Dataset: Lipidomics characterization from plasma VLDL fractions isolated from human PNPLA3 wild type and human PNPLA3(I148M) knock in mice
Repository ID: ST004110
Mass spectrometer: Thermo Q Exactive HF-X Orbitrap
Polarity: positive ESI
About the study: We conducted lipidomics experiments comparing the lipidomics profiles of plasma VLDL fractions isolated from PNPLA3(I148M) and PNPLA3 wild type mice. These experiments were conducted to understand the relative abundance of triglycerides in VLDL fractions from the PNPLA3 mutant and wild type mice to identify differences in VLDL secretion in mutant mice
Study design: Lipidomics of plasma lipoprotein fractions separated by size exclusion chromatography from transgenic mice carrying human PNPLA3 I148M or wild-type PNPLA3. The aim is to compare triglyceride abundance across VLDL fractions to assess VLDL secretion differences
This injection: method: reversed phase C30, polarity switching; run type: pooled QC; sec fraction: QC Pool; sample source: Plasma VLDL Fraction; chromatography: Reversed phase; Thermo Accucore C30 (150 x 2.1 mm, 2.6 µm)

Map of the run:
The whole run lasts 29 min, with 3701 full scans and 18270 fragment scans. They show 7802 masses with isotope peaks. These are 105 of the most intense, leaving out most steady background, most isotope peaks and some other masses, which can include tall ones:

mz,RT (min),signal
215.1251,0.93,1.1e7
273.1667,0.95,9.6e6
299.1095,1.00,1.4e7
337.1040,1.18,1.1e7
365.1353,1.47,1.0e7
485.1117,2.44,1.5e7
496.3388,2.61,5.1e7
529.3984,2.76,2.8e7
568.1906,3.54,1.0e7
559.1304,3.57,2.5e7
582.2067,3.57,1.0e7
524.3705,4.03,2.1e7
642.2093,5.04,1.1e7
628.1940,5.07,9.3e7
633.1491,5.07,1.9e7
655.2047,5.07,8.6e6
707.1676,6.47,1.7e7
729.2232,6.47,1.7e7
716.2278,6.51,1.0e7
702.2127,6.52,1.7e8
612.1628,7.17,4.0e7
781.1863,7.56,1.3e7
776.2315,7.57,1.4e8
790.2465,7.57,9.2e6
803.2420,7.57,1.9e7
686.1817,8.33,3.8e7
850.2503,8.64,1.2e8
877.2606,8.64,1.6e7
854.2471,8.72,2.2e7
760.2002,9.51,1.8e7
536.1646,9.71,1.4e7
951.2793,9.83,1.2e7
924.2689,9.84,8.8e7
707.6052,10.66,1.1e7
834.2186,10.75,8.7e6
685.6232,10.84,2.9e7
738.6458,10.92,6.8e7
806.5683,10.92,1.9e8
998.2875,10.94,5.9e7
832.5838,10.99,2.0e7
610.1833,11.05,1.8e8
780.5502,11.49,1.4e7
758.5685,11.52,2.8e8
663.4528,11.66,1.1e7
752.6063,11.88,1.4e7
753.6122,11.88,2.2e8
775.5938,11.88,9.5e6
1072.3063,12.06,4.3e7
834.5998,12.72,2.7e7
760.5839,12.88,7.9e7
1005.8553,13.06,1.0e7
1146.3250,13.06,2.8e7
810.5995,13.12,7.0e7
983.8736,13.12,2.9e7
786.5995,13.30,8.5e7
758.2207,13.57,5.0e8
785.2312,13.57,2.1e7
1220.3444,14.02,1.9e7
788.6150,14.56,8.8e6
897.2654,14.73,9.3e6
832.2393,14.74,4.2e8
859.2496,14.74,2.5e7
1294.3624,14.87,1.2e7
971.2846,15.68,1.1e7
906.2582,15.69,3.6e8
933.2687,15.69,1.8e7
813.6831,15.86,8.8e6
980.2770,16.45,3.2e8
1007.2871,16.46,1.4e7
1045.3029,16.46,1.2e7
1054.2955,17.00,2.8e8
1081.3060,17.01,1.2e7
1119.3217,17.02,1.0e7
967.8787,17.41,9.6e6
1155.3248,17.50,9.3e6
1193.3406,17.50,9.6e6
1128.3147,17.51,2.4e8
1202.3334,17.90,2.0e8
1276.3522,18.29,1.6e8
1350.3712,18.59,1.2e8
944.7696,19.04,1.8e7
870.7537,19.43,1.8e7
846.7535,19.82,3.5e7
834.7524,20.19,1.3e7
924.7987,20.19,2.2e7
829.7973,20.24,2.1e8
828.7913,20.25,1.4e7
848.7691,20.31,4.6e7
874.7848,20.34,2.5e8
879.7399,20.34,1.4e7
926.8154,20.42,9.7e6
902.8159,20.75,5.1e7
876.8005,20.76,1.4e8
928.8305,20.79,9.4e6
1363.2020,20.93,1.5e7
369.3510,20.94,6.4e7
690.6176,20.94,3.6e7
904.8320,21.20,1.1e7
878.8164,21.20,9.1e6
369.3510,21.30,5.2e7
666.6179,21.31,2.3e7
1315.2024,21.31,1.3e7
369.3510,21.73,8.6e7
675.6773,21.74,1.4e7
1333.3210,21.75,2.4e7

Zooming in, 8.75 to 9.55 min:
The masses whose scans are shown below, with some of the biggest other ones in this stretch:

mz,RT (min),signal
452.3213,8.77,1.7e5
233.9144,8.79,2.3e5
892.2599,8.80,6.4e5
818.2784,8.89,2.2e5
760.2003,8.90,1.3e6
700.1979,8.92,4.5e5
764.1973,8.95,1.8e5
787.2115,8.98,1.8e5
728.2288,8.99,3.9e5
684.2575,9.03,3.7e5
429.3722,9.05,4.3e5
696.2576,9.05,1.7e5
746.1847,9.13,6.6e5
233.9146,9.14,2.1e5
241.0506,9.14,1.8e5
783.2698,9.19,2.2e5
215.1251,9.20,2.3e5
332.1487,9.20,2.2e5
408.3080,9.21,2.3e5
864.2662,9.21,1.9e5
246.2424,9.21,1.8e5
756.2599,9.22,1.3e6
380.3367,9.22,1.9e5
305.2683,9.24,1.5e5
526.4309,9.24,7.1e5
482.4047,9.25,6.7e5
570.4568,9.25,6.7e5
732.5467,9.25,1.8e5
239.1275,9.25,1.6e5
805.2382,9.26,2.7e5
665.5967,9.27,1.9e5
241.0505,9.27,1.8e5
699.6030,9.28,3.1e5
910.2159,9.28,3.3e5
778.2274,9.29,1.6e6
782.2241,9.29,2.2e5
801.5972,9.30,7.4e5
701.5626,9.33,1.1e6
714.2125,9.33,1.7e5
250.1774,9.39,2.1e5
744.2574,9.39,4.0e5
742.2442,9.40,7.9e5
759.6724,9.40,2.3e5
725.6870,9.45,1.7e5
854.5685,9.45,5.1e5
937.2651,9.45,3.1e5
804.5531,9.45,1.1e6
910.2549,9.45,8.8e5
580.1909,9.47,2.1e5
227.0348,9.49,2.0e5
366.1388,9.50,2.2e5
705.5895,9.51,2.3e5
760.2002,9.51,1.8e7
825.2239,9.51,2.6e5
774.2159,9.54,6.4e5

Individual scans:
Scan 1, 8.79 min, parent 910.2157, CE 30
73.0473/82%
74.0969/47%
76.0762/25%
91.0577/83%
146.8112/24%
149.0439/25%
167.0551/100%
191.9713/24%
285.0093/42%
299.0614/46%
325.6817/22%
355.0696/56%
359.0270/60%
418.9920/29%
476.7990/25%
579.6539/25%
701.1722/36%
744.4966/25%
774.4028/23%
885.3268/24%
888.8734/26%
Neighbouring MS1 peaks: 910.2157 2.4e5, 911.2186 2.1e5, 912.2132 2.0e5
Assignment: Low-mass fragments fit 76.0762 C3H10NO+, 74.0969 C4H12N+.

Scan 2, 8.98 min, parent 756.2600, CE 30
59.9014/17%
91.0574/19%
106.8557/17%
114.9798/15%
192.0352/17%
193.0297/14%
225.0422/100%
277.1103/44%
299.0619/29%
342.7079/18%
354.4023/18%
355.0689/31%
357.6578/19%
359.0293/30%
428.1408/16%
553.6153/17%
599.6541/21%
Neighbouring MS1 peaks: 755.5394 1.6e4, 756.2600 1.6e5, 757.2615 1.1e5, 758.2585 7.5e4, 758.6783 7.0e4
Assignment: Likely siloxane background ion. This scan alone may not settle the call.

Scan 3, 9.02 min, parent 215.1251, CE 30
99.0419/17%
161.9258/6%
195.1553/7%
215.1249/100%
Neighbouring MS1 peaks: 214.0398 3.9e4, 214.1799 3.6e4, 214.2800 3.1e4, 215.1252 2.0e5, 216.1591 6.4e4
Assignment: Best ion formula, uncertain: C9H20NaO4+.
Annotated peaks:
- m/z 215.1249 C9H20NaO4+ (precursor)
- m/z 99.0419 C3H8NaO2+

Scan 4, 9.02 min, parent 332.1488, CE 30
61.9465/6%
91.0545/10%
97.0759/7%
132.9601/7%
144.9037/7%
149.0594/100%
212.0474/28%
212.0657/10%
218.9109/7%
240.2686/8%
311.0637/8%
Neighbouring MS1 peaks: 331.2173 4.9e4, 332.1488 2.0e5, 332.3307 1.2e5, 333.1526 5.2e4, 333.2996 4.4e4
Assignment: Composition C18H22NO5+; not identified further. This scan alone may not settle the call.
Annotated peaks:
- m/z 212.0474 C13H8O3+•
- m/z 149.0594 C9H9O2+
- m/z 91.0545 C7H7+

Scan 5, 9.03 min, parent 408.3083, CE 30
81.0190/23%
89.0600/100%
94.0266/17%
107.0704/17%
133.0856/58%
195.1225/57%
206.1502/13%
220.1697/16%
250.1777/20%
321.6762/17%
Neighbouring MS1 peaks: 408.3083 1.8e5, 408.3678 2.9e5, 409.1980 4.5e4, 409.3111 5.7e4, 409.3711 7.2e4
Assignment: Best ion formula, uncertain: C22H43NNaO4+. The spectrum may be mixed.
Annotated peaks:
- m/z 250.1777 C13H25NNaO2+
- m/z 220.1697 C14H22NO+
- m/z 107.0704 C4H11O3+
- m/z 94.0266 C3H5NNaO+

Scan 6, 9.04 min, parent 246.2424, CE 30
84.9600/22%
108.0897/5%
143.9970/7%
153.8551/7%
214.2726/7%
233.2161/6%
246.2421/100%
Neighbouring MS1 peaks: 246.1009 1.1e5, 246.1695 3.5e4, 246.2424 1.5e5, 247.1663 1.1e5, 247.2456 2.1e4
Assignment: Best ion formula, uncertain: C14H32NO2+.

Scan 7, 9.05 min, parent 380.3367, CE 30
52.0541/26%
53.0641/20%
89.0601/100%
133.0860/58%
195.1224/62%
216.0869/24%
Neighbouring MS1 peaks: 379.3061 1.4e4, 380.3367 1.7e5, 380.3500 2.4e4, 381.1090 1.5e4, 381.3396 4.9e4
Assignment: [M+NH4]+ of C20H42O5; probably 3,6,9,12-Tetraoxatetracosan-1-ol, CCCCCCCCCCCCOCCOCCOCCOCCO or a near isomer.
Possible structures for C20H42O5 [M+NH4]+ (probability):
- 3,6,9,12-Tetraoxatetracosan-1-ol, CCCCCCCCCCCCOCCOCCOCCOCCO 33%
- 2-[2-[2-(2-dodecan-2-yloxyethoxy)ethoxy]ethoxy]ethanol, CCCCCCCCCCC(C)OCCOCCOCCOCCO 9%
- 2-[2-[2-(2-dodecan-3-yloxyethoxy)ethoxy]ethoxy]ethanol, CCCCCCCCCC(CC)OCCOCCOCCOCCO 6%
- none of these 52%
Annotated peaks:
- m/z 195.1224 C8H19O5+

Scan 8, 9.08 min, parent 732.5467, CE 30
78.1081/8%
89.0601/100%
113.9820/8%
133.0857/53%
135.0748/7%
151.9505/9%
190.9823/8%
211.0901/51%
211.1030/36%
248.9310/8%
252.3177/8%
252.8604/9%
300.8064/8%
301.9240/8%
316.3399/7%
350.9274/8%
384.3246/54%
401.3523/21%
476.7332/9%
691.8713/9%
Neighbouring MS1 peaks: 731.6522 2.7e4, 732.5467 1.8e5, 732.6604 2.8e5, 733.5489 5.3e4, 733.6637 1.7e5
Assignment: Best ion formula, uncertain: C36H78NO13+. The spectrum may be mixed.
Possible structures for C36H74O13 [M+NH4]+ (probability):
- CCCCCCCCCCCCOCCOCCOCCOCCOCCOCCOCCOCCOCCOCCOCCOCCO 38%
- none of these 62%
Annotated peaks:
- m/z 190.9823 C5H3O8+
- m/z 133.0857 C6H13O3+
- m/z 89.0601 C4H9O2+

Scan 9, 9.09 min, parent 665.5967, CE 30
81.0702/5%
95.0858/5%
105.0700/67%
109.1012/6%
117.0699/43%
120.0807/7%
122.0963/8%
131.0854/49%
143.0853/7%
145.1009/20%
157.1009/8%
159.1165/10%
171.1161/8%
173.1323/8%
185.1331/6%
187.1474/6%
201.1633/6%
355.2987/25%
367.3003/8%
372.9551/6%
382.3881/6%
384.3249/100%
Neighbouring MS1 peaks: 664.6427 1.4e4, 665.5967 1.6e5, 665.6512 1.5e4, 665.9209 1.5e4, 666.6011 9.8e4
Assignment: Best ion formula, uncertain: C44H77N2O2+.
Possible structures for C44H76N2O2 [M+H]+ (probability):
- CCCCCCCCC=CCCCCCCCC(=O)NCc1cccc(CNC(=O)CCCCCCCC=CCCCCCCCC)c1 8%
- CCCCCCCCC=CCCCCCCCC(=O)NCc1ccc(CNC(=O)CCCCCCCC=CCCCCCCCC)cc1 5%
- none of these 87%
Annotated peaks:
- m/z 367.3003 C26H39O+
- m/z 201.1633 C15H21+
- m/z 187.1474 C14H19+
- m/z 185.1331 C14H17+
- m/z 173.1323 C13H17+
- m/z 171.1161 C13H15+
- m/z 159.1165 C12H15+
- m/z 157.1009 C12H13+
- m/z 145.1009 C11H13+
- m/z 143.0853 C11H11+
- m/z 131.0854 C10H11+
- m/z 122.0963 C8H12N+
- m/z 120.0807 C8H10N+
- m/z 117.0699 C9H9+
- m/z 109.1012 C8H13+
- m/z 105.0700 C8H9+
- m/z 95.0858 C7H11+
- m/z 81.0702 C6H9+

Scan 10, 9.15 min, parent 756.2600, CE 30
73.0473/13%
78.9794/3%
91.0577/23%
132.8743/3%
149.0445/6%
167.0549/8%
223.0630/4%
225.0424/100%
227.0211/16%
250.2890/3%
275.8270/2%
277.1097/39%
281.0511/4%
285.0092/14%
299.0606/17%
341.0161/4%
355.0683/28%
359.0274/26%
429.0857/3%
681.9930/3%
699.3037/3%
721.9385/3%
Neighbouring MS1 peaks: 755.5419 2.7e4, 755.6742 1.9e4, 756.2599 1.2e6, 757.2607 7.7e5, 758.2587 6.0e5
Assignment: Likely siloxane background ion.

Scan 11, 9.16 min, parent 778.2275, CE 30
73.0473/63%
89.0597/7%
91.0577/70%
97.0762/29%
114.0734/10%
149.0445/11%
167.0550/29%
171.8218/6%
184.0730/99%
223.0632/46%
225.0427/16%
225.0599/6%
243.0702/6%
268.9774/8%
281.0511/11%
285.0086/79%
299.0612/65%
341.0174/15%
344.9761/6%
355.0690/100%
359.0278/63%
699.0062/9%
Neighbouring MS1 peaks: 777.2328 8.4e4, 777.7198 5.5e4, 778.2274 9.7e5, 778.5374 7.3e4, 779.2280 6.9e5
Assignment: Low-mass fragments fit 149.0445 C5H9O5+, 97.0762 C5H9N2+, 89.0597 C4H9O2+.

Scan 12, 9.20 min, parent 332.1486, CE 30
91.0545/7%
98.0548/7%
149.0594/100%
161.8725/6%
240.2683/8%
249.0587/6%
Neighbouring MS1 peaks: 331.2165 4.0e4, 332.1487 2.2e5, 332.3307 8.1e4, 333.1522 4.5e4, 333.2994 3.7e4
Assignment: Composition C18H22NO5+; not identified further.
Annotated peaks:
- m/z 149.0594 C9H9O2+
- m/z 91.0545 C7H7+

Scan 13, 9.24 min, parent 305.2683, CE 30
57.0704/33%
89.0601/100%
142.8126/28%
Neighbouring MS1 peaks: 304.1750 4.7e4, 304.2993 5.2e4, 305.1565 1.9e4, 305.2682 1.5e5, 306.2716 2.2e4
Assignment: Composition C17H37O4+; not identified further. Class: Organooxygen compounds.
Possible structures for C17H36O4 [M+H]+ (probability):
- 2-[2-(2-undecoxyethoxy)ethoxy]ethanol, CCCCCCCCCCCOCCOCCOCCO 26%
- 2-[2-[2-(9-methyldecoxy)ethoxy]ethoxy]ethanol, CC(C)CCCCCCCCOCCOCCOCCO 8%
- 2-[2-[2-(8-methyldecoxy)ethoxy]ethoxy]ethanol, CCC(C)CCCCCCCOCCOCCOCCO 8%
- none of these 58%
Annotated peaks:
- m/z 57.0704 C4H9+

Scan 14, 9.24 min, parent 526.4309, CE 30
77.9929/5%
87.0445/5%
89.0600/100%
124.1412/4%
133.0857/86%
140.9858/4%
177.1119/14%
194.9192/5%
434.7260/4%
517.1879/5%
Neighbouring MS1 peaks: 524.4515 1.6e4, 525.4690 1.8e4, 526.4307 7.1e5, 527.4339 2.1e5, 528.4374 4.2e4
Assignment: Likely formula C27H56O8 ([M+NH4]+, ion C27H60NO8+). Class: Organooxygen compounds.
Possible structures for C27H56O8 [M+NH4]+ (probability):
- CCCCCCCCCCCCCOCCOCCOCCOCCOCCOCCOCCO 19%
- CCCCCCCCCCCC(C)OCCOCCOCCOCCOCCOCCOCCO (in silico) 10%
- none of these 71%
Annotated peaks:
- m/z 87.0445 C4H7O2+

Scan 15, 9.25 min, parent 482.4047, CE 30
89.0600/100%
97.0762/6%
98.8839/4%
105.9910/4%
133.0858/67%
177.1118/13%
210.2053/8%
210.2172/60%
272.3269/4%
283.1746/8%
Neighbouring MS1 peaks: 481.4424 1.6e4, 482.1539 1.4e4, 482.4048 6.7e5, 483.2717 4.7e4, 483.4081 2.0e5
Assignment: Likely formula C25H52O7 ([M+NH4]+, ion C25H56NO7+).
Possible structures for C25H52O7 [M+NH4]+ (probability):
- CCCCCCCCCCCCCOCCOCCOCCOCCOCCOCCO 50%
- none of these 50%
Annotated peaks:
- m/z 283.1746 C12H27O7+

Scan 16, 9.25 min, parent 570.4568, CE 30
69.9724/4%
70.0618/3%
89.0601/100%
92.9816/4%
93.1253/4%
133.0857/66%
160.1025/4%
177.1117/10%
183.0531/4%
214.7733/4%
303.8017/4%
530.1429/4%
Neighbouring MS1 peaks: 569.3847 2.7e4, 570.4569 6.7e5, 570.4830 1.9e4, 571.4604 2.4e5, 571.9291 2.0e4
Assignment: Likely formula C29H60O9 ([M+NH4]+, ion C29H64NO9+).
Possible structures for C29H60O9 [M+NH4]+ (probability):
- CCCCCCCCCCCC(C)OCCOCCOCCOCCOCCOCCOCCOCCO 26%
- CCCCCCCCCCCCCOCCOCCOCCOCCOCCOCCOCCOCCO 14%
- CCCCCCCCCCC(CC)OCCOCCOCCOCCOCCOCCOCCOCCO (in silico) 4%
- CCCCCCC(CCCCCC)OCCOCCOCCOCCOCCOCCOCCOCCO (in silico) 3%
- none of these 53%
Annotated peaks:
- m/z 177.1117 C8H17O4+
- m/z 133.0857 C6H13O3+
- m/z 89.0601 C4H9O2+

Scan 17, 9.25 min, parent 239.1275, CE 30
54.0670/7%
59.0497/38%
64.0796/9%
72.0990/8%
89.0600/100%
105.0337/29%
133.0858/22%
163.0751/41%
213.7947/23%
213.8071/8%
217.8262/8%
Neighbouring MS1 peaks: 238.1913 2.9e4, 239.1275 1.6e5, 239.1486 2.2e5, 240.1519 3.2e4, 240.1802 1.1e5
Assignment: Likely formula C13H18O4 ([M+H]+, ion C13H19O4+).
Annotated peaks:
- m/z 163.0751 C10H11O2+ (C3H8O2 lost)
- m/z 133.0858 C6H13O3+
- m/z 105.0337 C7H5O+
- m/z 89.0600 C4H9O2+
- m/z 59.0497 C3H7O+

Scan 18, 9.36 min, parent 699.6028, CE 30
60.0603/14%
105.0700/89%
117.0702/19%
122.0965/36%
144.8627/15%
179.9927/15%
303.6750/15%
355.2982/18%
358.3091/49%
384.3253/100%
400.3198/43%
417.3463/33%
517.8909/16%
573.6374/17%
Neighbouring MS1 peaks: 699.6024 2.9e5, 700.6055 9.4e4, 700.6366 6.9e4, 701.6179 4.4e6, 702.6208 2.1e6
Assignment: Low-mass fragments fit 122.0965 C8H12N+, 117.0702 C9H9+, 105.0700 C8H9+.

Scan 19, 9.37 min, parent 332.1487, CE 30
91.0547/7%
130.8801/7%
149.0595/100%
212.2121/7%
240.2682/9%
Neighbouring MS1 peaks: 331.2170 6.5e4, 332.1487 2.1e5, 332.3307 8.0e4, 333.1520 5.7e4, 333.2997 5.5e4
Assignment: Composition C18H22NO5+; not identified further.
Annotated peaks:
- m/z 149.0595 C9H9O2+
- m/z 91.0547 C7H7+

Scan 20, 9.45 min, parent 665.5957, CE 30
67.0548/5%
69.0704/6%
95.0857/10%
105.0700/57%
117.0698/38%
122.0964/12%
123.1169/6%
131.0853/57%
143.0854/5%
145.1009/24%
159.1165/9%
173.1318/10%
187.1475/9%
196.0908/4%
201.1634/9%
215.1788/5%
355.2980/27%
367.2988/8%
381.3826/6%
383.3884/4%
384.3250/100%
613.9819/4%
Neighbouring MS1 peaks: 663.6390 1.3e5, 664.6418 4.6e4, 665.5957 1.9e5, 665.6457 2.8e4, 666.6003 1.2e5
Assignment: Best ion formula, uncertain: C44H77N2O2+.
Possible structures for C44H76N2O2 [M+H]+ (probability):
- CCCCCCCCC=CCCCCCCCC(=O)NCc1cccc(CNC(=O)CCCCCCCC=CCCCCCCCC)c1 8%
- CCCCCCCCC=CCCCCCCCC(=O)NCc1ccc(CNC(=O)CCCCCCCC=CCCCCCCCC)cc1 5%
- none of these 87%
Annotated peaks:
- m/z 383.3884 C25H51O2+
- m/z 367.2988 C26H39O+
- m/z 215.1788 C16H23+
- m/z 201.1634 C15H21+
- m/z 187.1475 C14H19+
- m/z 173.1318 C13H17+
- m/z 159.1165 C12H15+
- m/z 145.1009 C11H13+
- m/z 143.0854 C11H11+
- m/z 131.0853 C10H11+
- m/z 123.1169 C9H15+
- m/z 122.0964 C8H12N+
- m/z 117.0698 C9H9+
- m/z 105.0700 C8H9+
- m/z 95.0857 C7H11+
- m/z 69.0704 C5H9+
- m/z 67.0548 C5H7+

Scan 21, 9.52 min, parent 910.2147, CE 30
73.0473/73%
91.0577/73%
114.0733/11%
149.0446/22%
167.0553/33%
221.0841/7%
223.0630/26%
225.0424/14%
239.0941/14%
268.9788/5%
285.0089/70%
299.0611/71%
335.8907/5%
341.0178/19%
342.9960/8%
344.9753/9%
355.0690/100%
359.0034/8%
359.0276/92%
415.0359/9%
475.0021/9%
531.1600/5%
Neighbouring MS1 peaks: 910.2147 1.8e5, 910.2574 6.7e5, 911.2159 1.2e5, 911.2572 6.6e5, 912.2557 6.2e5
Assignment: Likely siloxane background ion. The spectrum may be mixed.

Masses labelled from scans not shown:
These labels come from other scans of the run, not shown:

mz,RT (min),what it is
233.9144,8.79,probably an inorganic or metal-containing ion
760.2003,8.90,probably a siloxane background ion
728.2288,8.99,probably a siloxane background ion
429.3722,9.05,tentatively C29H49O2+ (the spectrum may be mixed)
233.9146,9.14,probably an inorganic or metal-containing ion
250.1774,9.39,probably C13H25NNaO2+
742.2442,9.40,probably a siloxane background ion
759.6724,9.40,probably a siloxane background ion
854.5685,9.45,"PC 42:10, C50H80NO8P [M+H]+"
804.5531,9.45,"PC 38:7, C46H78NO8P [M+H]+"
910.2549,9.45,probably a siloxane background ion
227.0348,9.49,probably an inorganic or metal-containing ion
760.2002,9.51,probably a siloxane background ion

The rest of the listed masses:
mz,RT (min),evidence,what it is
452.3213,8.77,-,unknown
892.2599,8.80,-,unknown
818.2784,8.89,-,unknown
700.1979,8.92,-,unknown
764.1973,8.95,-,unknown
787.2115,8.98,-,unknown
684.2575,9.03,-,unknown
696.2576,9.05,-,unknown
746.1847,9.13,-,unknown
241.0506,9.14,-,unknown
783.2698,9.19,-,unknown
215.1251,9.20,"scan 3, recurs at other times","tentatively C9H20NaO4+ (perhaps background, or a peak's tail)"
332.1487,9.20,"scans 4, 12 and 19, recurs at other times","probably C18H22NO5+ (perhaps background, or a peak's tail)"
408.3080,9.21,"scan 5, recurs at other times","tentatively C22H43NNaO4+ (the spectrum may be mixed) (perhaps background, or a peak's tail)"
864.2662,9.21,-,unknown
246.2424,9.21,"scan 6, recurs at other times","tentatively C14H32NO2+ (perhaps background, or a peak's tail)"
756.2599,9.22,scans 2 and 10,probably a siloxane background ion
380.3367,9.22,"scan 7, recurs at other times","likely 3,6,9,12-Tetraoxatetracosan-1-ol or an isomer, C20H42O5 [M+NH4]+, usually a lab contaminant (perhaps background, or a peak's tail)"
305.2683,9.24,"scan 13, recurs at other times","C17H37O4+ (perhaps background, or a peak's tail)"
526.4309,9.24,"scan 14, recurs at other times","probably C27H56O8 [M+NH4]+ (perhaps background, or a peak's tail)"
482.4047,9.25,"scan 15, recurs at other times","probably C25H52O7 [M+NH4]+ (perhaps background, or a peak's tail)"
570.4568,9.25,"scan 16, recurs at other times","probably C29H60O9 [M+NH4]+ (perhaps background, or a peak's tail)"
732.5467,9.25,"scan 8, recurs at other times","tentatively C36H78NO13+ (the spectrum may be mixed) (perhaps background, or a peak's tail)"
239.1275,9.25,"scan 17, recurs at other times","probably C13H18O4 [M+H]+ (perhaps background, or a peak's tail)"
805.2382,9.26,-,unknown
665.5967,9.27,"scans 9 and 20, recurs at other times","tentatively C44H77N2O2+ (perhaps background, or a peak's tail)"
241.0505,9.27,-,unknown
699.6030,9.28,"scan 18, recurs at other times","unknown (perhaps background, or a peak's tail)"
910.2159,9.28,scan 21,probably a siloxane background ion
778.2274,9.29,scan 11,unknown
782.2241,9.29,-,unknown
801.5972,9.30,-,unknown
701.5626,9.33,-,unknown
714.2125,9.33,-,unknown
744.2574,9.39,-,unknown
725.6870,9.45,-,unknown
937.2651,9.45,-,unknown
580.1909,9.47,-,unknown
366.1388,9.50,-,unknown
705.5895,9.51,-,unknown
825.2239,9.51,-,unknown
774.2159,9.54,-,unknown